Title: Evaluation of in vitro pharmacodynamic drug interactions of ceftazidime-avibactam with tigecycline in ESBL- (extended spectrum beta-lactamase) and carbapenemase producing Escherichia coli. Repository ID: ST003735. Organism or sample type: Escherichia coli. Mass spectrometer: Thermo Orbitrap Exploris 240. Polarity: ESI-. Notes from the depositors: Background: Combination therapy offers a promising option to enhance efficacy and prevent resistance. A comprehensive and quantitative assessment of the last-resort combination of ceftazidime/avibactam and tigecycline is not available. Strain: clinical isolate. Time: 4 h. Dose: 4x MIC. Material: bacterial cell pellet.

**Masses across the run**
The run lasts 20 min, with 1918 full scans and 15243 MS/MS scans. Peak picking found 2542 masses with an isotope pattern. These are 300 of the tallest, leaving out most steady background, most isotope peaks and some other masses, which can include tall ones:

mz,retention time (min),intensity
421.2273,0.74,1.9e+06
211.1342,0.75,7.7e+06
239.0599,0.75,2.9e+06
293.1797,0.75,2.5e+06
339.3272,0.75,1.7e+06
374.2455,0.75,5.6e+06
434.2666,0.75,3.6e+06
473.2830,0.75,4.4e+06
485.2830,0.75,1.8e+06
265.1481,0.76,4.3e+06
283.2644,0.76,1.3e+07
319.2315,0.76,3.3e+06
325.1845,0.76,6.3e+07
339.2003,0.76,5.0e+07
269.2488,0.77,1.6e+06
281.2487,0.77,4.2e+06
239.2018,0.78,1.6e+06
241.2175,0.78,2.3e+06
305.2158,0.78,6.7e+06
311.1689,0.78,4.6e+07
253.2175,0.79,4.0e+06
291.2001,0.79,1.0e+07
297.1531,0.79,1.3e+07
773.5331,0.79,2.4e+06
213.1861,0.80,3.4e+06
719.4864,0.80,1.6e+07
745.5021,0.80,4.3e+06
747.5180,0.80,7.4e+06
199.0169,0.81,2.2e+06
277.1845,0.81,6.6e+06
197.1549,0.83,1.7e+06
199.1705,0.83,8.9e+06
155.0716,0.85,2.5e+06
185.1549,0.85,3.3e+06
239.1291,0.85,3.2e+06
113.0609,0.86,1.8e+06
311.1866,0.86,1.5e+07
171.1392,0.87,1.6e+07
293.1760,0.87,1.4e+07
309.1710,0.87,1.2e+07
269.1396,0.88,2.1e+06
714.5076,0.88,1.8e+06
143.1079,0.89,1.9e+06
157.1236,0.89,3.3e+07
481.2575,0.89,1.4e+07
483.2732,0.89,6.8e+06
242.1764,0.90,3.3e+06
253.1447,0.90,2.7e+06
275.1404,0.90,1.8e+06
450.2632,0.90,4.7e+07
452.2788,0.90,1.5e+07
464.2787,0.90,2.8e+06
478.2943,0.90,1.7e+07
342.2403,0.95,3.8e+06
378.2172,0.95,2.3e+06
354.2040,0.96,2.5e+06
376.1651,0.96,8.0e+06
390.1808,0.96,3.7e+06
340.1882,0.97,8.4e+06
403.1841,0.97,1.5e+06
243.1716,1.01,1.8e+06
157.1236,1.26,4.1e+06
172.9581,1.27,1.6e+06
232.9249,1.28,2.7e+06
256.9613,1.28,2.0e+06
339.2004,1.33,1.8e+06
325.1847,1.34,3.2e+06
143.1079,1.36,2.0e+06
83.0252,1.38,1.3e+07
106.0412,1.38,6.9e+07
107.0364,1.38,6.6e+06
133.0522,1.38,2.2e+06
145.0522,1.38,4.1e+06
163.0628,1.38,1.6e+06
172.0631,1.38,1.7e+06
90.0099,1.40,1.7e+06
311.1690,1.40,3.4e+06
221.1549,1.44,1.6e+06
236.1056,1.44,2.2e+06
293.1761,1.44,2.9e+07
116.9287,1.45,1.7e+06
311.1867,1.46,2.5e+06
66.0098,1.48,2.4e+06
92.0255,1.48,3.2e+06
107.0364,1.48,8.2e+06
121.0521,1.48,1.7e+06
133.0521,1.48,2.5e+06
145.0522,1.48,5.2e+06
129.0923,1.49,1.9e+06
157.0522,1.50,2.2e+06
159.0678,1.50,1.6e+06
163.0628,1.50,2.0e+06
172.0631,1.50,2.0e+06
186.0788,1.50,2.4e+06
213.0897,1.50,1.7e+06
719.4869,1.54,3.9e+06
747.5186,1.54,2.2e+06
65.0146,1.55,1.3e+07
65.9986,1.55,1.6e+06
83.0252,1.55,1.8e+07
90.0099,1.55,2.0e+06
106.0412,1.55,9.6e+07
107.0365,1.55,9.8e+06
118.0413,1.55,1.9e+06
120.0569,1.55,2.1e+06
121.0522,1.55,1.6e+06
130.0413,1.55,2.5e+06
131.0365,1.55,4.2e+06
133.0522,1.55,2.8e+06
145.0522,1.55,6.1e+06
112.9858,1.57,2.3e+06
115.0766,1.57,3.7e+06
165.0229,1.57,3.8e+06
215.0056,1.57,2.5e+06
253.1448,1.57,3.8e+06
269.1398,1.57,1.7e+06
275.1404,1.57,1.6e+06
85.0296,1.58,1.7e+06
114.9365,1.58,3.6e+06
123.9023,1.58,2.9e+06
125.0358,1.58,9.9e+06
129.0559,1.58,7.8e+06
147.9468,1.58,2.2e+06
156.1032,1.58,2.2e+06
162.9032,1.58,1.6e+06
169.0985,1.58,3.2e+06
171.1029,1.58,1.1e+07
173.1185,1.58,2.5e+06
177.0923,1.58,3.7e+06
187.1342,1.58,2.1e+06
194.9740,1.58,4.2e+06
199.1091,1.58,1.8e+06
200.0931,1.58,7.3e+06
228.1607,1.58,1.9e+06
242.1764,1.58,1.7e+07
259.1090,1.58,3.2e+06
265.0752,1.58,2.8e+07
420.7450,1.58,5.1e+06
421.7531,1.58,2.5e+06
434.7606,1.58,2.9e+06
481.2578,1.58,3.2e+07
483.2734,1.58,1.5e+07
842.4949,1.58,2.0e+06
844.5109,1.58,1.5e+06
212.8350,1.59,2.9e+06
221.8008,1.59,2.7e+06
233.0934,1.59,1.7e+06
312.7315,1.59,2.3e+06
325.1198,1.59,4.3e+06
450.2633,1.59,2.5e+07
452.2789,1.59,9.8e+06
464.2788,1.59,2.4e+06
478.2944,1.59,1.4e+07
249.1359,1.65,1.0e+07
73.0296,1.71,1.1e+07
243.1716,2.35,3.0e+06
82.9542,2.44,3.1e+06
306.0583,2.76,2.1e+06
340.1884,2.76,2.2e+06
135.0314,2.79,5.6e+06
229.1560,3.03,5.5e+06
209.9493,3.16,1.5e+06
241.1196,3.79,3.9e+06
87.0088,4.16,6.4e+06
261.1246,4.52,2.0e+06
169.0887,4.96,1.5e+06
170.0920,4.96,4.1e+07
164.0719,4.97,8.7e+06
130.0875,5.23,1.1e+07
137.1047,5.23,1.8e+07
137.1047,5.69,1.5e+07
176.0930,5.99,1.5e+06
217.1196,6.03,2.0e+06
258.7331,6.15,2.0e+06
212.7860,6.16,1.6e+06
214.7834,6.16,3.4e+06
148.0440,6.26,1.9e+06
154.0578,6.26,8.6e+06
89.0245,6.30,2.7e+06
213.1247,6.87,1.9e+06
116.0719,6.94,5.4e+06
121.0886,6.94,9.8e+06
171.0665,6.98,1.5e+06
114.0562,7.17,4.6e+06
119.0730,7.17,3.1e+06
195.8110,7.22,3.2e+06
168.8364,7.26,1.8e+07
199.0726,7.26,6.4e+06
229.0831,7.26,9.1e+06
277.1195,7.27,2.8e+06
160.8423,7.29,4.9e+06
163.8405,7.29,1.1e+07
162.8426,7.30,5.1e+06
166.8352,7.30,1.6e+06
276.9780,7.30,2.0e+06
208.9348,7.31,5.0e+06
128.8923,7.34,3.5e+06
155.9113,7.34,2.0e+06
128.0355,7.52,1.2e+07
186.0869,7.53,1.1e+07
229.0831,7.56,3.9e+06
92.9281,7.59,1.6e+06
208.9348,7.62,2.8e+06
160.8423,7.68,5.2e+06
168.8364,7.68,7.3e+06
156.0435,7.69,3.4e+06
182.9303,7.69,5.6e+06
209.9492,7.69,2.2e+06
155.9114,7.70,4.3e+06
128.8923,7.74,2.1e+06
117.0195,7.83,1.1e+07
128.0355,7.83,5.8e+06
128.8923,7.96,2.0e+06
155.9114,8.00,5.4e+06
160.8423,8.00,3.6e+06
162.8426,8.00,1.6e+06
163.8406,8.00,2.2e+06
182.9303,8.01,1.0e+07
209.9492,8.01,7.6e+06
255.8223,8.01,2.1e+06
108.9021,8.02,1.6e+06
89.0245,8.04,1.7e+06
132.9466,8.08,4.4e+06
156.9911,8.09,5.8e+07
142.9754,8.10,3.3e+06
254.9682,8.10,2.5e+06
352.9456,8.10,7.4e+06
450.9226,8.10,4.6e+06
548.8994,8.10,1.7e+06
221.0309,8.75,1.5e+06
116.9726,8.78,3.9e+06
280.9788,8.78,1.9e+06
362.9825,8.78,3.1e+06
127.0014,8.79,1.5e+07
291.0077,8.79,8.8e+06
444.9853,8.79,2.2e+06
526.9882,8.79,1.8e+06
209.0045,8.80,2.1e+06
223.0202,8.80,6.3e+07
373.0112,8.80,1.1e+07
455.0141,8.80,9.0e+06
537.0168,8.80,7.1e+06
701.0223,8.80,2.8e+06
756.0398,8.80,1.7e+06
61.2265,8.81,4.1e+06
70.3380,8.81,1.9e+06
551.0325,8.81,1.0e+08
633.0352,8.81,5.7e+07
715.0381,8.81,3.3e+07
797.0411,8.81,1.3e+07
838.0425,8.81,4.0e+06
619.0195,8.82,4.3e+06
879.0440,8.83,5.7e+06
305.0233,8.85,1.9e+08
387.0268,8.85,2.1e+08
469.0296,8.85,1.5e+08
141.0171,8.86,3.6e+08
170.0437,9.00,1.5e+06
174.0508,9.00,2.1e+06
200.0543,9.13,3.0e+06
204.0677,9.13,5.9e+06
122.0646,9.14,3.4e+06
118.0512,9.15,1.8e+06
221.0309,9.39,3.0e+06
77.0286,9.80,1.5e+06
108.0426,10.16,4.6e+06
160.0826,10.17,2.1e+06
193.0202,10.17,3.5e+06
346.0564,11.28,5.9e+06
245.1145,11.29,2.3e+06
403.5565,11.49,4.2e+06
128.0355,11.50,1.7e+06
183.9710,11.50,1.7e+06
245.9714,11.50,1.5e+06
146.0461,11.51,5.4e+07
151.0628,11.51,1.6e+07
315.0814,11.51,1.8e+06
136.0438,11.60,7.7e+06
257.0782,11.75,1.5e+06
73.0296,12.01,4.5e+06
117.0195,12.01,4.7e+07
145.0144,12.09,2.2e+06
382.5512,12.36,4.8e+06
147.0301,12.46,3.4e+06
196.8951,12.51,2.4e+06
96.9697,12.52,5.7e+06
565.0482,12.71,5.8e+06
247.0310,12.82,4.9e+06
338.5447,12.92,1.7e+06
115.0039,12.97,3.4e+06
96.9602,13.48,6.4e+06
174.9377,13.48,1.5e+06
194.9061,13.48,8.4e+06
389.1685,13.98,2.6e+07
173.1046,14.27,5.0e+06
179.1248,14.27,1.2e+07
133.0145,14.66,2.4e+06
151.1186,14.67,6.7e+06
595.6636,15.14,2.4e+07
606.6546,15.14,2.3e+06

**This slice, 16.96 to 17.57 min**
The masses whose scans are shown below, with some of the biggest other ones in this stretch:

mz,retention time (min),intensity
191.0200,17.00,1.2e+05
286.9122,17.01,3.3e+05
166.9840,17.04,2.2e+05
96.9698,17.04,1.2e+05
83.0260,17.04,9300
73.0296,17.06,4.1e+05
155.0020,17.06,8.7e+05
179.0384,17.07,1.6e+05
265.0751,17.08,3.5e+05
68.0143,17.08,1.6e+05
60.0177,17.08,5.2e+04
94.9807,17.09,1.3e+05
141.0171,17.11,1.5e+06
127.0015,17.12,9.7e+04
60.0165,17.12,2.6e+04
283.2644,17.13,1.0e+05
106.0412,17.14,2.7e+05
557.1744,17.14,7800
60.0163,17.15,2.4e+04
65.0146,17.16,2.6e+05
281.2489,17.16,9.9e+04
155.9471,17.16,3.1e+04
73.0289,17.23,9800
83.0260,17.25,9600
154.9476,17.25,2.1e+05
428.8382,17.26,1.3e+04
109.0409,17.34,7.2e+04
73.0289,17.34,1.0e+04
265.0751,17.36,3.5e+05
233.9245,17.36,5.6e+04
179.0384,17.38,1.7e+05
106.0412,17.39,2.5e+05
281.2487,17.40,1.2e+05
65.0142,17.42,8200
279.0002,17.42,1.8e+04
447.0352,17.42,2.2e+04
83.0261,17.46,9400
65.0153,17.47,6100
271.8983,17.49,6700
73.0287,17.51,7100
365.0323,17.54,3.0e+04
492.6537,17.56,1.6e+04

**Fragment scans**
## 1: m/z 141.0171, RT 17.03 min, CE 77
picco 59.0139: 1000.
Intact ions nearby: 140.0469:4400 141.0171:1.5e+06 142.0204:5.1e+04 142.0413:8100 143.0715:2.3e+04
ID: Best ion formula, uncertain: C4H6NaO4-. This ion alone may not settle the call.
Fragment ions: 59.0139 = C2H3O2- loss of C2H3NaO2

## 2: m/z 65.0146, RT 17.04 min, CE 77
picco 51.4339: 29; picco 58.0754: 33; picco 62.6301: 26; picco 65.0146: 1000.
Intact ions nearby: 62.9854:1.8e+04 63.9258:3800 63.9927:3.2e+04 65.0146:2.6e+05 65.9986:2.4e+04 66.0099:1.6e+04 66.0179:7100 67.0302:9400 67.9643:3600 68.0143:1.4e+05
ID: Composition C3HN2-; not identified further. This scan alone may not settle the call.

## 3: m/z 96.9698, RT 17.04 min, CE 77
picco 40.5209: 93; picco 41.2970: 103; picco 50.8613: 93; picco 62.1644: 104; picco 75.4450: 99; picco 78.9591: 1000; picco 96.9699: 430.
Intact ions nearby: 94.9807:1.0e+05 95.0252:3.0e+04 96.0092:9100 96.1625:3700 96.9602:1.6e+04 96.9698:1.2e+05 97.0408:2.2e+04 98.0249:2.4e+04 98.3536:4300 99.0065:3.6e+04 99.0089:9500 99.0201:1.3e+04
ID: Best ion formula, uncertain: CH2ClO3-. This scan alone may not settle the call.
Candidates for CH3ClO3 [M-H]-, with the chance of each: chloromethanetriol, OC(O)(O)Cl, p=22% | none of these, p=78%
Fragment ions: 96.9699 = precursor | 78.9591 = CClO2- loss of H2O

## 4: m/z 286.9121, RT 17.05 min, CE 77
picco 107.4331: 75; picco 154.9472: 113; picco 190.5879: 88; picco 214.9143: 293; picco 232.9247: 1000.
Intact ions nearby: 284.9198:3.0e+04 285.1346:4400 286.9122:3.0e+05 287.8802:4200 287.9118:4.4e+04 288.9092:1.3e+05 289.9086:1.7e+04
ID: Reads as inorganic or metal-containing ion. This scan alone may not settle the call.

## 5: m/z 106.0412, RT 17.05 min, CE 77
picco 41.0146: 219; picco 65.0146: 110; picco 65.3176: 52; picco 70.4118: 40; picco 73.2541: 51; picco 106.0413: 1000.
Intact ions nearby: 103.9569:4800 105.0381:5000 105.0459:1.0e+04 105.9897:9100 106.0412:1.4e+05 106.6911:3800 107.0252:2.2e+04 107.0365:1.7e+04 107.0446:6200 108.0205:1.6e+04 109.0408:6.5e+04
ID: Ion C5H4N3-, likely [M-H]- of C5H5N3; structure open.
Candidates for C5H5N3 [M-H]-, with the chance of each: 5-ethynyl-1H-imidazol-2-amine, C#Cc1cnc(N)[nH]1, p=10% | CC(CC#N)=NC#N (in silico), p=4% | none of these, p=86%
Fragment ions: 106.0413 = precursor | 65.0146 = C3HN2- loss of C2H3N

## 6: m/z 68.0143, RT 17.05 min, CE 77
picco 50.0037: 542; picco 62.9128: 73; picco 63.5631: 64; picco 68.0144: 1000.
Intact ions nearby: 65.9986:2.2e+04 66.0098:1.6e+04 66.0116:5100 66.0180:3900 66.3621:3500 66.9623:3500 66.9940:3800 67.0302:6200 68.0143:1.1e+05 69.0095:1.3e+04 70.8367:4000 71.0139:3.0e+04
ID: Ion C3H2NO-, likely [M-H]- of C3H3NO; structure open. This scan alone may not settle the call.
Fragment ions: 68.0144 = precursor | 50.0037 = C3N- loss of H2O

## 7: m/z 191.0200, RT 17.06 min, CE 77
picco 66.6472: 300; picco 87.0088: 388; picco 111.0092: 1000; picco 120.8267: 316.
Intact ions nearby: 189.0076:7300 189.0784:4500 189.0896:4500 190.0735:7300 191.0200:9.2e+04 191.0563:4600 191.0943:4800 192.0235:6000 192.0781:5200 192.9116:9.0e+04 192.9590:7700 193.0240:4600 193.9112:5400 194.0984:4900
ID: [M-H]- of C6H8O7; a weak lead is Citric acid, O=C(O)CC(O)(CC(=O)O)C(=O)O or something close to it. This scan alone may not settle the call.
Candidates for C6H8O7 [M-H]-, with the chance of each: Citric acid, O=C(O)CC(O)(CC(=O)O)C(=O)O, p=43% | 2-(dioxiran-3-ylmethyl)-2-hydroxybutanedioic acid, O=C(O)CC(O)(CC1OO1)C(=O)O, p=8% | Glucaro-1,4-lactone, O=C1OC(C(O)C(=O)O)C(O)C1O, p=4% | none of these, p=45%
Fragment ions: 111.0092 = C5H3O3- loss of CH4O4 | 87.0088 = C3H3O3-

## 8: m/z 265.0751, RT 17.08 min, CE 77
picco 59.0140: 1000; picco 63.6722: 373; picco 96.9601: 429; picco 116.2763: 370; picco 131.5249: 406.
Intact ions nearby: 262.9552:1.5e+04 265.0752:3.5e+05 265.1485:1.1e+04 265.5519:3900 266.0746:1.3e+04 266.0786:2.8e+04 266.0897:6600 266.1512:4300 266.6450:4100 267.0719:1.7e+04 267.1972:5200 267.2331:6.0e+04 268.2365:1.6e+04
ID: Best ion formula, uncertain: C10H17O6S-. This scan alone may not settle the call.
Fragment ions: 96.9601 = HO4S- | 59.0140 = C2H3O2-

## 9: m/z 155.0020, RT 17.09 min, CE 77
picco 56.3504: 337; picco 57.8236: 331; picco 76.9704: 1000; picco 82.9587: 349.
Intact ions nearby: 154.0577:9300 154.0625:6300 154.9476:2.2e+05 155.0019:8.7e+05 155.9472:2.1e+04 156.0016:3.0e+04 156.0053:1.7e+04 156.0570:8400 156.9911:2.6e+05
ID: Best ion formula, uncertain: C3H7O5S-. This scan alone may not settle the call.

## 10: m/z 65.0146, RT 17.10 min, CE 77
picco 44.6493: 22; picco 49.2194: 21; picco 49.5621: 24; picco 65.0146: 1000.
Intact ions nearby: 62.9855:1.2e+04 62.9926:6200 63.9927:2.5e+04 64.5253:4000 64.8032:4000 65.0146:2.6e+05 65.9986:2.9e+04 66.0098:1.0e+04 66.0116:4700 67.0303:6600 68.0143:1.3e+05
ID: Composition C3HN2-; not identified further. This scan alone may not settle the call.

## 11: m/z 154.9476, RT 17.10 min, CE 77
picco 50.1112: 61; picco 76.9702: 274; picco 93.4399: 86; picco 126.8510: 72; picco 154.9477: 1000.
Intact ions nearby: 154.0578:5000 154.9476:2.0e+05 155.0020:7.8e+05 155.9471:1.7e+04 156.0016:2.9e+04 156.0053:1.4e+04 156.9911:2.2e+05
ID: Composition C2H3O4S2-; not identified further. This scan alone may not settle the call. The spectrum may be mixed.
Fragment ions: 154.9477 = precursor | 76.9702 = CHO2S- loss of CH2O2S

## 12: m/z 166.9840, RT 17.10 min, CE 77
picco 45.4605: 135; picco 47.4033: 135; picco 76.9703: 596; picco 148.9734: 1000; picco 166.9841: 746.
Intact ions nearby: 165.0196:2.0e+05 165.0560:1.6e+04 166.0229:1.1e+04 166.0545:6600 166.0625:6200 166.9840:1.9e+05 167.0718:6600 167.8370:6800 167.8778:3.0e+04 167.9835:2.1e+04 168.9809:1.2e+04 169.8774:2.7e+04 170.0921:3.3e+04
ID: Reads as inorganic or metal-containing ion.

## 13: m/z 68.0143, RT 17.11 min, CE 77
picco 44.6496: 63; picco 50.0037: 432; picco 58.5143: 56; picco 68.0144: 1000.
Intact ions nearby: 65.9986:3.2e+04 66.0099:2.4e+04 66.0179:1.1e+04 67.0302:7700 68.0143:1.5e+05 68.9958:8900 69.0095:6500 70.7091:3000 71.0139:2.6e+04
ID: Ion C3H2NO-, likely [M-H]- of C3H3NO; structure open. This scan alone may not settle the call.
Candidates for C3H3NO [M-H]-, with the chance of each: 2-aminocycloprop-2-en-1-one, Nc1cc1=O, p=4% | Propiolamide, C#CC(N)=O, p=4% | Acetyl cyanide, CC(=O)C#N, p=3% | none of these, p=89%
Fragment ions: 68.0144 = precursor | 50.0037 = C3N- loss of H2O

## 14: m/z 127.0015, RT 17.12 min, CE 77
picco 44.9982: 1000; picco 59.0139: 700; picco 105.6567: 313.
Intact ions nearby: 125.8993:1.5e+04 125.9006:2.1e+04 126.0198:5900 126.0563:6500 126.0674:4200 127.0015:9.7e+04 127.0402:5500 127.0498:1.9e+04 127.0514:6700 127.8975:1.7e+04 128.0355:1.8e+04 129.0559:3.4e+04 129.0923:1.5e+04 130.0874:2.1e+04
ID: Reads as salt cluster ion (C3H4O4Na-).

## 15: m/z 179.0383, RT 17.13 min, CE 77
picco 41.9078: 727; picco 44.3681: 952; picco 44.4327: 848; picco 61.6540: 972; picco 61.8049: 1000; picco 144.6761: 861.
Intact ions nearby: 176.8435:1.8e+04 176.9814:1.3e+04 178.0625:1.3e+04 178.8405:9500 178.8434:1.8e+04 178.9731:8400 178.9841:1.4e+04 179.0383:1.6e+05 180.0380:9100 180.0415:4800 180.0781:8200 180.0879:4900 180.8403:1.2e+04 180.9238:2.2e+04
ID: Best ion formula, uncertain: C6H11O4S-. This scan alone may not settle the call. Much of the strong signal is not assigned to this ion.

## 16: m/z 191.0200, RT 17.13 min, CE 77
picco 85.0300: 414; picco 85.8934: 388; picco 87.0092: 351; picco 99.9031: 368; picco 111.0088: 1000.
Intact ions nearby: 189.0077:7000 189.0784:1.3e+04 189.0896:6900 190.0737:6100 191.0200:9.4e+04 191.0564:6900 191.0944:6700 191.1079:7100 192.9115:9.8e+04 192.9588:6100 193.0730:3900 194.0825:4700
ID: [M-H]- of C6H8O7; a weak lead is Citric acid, O=C(O)CC(O)(CC(=O)O)C(=O)O or something close to it.
Candidates for C6H8O7 [M-H]-, with the chance of each: Citric acid, O=C(O)CC(O)(CC(=O)O)C(=O)O, p=48% | 2-(dioxiran-3-ylmethyl)-2-hydroxybutanedioic acid, O=C(O)CC(O)(CC1OO1)C(=O)O, p=10% | Glucaro-1,4-lactone, O=C1OC(C(O)C(=O)O)C(O)C1O, p=6% | none of these, p=36%
Fragment ions: 111.0088 = C5H3O3- loss of CH4O4 | 87.0092 = C3H3O3- | 85.0300 = C4H5O2-

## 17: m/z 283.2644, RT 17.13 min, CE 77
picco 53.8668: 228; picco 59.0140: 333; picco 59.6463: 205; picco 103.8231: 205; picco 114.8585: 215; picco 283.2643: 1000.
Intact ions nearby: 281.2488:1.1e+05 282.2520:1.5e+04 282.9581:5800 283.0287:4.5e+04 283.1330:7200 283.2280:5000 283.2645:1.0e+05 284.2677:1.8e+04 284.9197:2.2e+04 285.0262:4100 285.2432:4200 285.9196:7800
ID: Composition C18H35O2-; not identified further. This scan alone may not settle the call.

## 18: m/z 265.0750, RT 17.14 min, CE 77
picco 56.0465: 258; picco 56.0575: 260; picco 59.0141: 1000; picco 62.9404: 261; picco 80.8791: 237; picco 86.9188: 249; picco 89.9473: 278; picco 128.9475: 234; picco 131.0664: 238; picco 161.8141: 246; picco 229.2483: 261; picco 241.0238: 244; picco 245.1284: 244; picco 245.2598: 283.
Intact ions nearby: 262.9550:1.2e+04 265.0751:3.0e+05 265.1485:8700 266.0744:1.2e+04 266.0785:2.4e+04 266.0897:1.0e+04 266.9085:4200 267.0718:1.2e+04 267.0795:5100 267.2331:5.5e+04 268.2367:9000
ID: Best ion formula, uncertain: C10H17O6S-. This scan alone may not settle the call. Much of the strong signal is not assigned to this ion.

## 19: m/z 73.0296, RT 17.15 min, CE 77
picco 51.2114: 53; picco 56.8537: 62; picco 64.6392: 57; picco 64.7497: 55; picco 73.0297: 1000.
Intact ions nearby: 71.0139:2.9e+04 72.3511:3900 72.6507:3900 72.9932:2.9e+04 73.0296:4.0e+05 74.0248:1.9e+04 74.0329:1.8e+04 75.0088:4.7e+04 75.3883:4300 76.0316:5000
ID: Composition C3H5O2-; not identified further. This scan alone may not settle the call.

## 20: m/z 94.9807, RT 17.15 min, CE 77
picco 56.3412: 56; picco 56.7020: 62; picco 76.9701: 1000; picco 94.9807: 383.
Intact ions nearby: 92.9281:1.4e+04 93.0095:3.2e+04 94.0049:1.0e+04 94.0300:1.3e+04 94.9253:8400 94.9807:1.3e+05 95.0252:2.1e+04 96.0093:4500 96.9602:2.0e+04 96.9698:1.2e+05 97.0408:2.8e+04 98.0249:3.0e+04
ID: Ion CH3O3S-, likely [M-H]- of CH4O3S; structure open. This scan alone may not settle the call.
Candidates for CH4O3S [M-H]-, with the chance of each: Methanesulfonic acid, CS(=O)(=O)O, p=26% | C=S(=O)(O)O, p=3% | none of these, p=71%
Fragment ions: 94.9807 = precursor | 76.9701 = CHO2S- loss of H2O

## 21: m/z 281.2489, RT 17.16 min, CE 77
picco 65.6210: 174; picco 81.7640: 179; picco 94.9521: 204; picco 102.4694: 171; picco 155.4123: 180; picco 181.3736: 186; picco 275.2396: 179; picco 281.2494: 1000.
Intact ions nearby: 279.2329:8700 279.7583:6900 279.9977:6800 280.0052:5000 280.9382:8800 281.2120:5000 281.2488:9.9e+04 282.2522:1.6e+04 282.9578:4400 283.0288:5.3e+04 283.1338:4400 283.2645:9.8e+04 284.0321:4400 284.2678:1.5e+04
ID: Composition C18H33O2-; not identified further. This scan alone may not settle the call. Much of the strong signal is not assigned to this ion.

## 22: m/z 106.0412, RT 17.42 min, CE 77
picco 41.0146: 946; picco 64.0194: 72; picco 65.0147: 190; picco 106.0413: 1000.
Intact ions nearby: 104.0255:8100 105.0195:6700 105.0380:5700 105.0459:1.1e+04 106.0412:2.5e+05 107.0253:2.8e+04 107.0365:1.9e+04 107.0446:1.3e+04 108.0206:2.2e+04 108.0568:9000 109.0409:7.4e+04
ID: Ion C5H4N3-, likely [M-H]- of C5H5N3; structure open.
Candidates for C5H5N3 [M-H]-, with the chance of each: 5-ethynyl-1H-imidazol-2-amine, C#Cc1cnc(N)[nH]1, p=10% | CC(CC#N)=NC#N (in silico), p=4% | none of these, p=86%
Fragment ions: 106.0413 = precursor | 65.0147 = C3HN2- loss of C2H3N | 64.0194 = C4H2N- loss of CH2N2

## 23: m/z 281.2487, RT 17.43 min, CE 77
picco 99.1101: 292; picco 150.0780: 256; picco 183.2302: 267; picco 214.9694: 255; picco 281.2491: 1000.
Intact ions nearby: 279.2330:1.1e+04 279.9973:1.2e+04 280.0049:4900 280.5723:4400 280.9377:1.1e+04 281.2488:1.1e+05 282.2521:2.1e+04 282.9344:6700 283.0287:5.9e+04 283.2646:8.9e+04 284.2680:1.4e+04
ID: Composition C18H33O2-; not identified further. Much of the strong signal is not assigned to this ion.

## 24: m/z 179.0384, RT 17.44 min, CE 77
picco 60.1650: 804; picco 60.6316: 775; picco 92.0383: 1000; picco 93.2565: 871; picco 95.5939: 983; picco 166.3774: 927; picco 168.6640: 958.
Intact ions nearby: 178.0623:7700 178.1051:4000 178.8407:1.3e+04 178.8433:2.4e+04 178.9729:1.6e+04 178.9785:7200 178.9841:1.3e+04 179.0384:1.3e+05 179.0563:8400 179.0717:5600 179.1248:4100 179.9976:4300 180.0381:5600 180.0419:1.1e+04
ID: Best ion formula, uncertain: C6H11O4S-. This scan alone may not settle the call. Much of the strong signal is not assigned to this ion.

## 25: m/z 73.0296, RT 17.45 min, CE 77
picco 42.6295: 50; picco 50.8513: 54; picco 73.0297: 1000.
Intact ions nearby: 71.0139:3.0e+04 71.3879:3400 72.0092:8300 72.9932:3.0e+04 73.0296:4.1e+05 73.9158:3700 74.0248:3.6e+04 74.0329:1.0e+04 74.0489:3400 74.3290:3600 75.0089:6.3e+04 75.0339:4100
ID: Best ion formula, uncertain: C3H5O2-. This scan alone may not settle the call.

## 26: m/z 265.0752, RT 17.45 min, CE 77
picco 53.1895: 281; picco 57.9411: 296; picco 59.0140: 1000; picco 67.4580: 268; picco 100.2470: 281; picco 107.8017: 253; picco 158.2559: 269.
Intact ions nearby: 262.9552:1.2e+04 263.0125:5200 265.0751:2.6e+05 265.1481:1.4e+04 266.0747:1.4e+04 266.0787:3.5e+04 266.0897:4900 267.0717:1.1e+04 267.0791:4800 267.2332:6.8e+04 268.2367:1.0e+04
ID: Best ion formula, uncertain: C10H17O6S-. This scan alone may not settle the call. Much of the strong signal is not assigned to this ion.

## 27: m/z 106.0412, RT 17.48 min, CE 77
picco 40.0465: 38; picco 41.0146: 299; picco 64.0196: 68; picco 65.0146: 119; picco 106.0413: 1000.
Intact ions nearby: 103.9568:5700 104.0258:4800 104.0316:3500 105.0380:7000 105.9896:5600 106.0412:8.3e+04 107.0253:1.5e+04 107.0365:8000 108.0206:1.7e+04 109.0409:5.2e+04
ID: Composition C5H4N3-; not identified further.
Fragment ions: 106.0413 = precursor | 65.0146 = C3HN2- loss of C2H3N | 64.0196 = C4H2N- loss of CH2N2

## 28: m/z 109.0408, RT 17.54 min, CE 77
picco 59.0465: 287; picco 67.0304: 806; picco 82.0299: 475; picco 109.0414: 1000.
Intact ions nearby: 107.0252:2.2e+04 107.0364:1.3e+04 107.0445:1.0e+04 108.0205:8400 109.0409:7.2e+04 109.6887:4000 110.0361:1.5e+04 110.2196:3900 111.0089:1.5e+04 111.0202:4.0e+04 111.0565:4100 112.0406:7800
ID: Ion C5H5N2O-, likely [M-H]- of C5H6N2O; structure open.
Candidates for C5H6N2O [M-H]-, with the chance of each: 1-Acetylimidazole, CC(=O)n1ccnc1, p=30% | N-(1-cyanoethenyl)acetamide, C=C(C#N)NC(C)=O, p=6% | none of these, p=64%
Fragment ions: 109.0414 = precursor | 82.0299 = C4H4NO- loss of HCN | 67.0304 = C3H3N2- loss of C2H2O

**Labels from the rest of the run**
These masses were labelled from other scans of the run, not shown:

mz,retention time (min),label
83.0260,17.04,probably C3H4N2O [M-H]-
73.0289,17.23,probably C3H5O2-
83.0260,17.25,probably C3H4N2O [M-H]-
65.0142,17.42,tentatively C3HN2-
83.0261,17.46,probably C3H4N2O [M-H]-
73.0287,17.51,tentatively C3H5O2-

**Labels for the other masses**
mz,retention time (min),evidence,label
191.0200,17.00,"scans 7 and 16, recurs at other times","tentatively Citric acid or an isomer, C6H8O7 [M-H]- (perhaps background, or a peak's tail)"
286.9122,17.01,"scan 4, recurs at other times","probably an inorganic or metal-containing ion (perhaps background, or a peak's tail)"
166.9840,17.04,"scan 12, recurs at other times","probably an inorganic or metal-containing ion (perhaps background, or a peak's tail)"
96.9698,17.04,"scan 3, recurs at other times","tentatively CH2ClO3- (perhaps background, or a peak's tail)"
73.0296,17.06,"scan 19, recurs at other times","probably C3H5O2- (perhaps background, or a peak's tail)"
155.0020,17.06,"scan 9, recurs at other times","tentatively C3H7O5S- (perhaps background, or a peak's tail)"
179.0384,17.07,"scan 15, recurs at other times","tentatively C6H11O4S- (the spectrum may be mixed) (perhaps background, or a peak's tail)"
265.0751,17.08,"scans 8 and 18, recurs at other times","tentatively C10H17O6S- (perhaps background, or a peak's tail)"
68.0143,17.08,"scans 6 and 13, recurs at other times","probably C3H3NO [M-H]- (perhaps background, or a peak's tail)"
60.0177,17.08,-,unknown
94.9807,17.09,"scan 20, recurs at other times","probably CH4O3S [M-H]- (perhaps background, or a peak's tail)"
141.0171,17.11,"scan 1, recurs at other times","tentatively C4H6NaO4- (perhaps background, or a peak's tail)"
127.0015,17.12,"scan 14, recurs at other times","probably a salt cluster ion (perhaps background, or a peak's tail)"
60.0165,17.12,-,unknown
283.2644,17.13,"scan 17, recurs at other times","probably C18H35O2- (perhaps background, or a peak's tail)"
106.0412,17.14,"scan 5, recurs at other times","probably C5H5N3 [M-H]- (perhaps background, or a peak's tail)"
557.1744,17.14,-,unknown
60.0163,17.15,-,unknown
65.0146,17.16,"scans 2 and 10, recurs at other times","probably C3HN2- (perhaps background, or a peak's tail)"
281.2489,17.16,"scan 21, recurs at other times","probably C18H33O2- (the spectrum may be mixed) (perhaps background, or a peak's tail)"
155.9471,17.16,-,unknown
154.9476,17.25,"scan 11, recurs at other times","probably C2H3O4S2- (the spectrum may be mixed) (perhaps background, or a peak's tail)"
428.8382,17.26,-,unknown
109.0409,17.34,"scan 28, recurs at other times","probably C5H6N2O [M-H]- (perhaps background, or a peak's tail)"
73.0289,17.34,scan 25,tentatively C3H5O2-
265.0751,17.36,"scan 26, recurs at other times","tentatively C10H17O6S- (the spectrum may be mixed) (perhaps background, or a peak's tail)"
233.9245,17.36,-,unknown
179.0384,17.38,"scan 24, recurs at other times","tentatively C6H11O4S- (the spectrum may be mixed) (perhaps background, or a peak's tail)"
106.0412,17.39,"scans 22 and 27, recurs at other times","probably C5H5N3 [M-H]- (perhaps background, or a peak's tail)"
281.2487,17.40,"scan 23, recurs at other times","probably C18H33O2- (the spectrum may be mixed) (perhaps background, or a peak's tail)"
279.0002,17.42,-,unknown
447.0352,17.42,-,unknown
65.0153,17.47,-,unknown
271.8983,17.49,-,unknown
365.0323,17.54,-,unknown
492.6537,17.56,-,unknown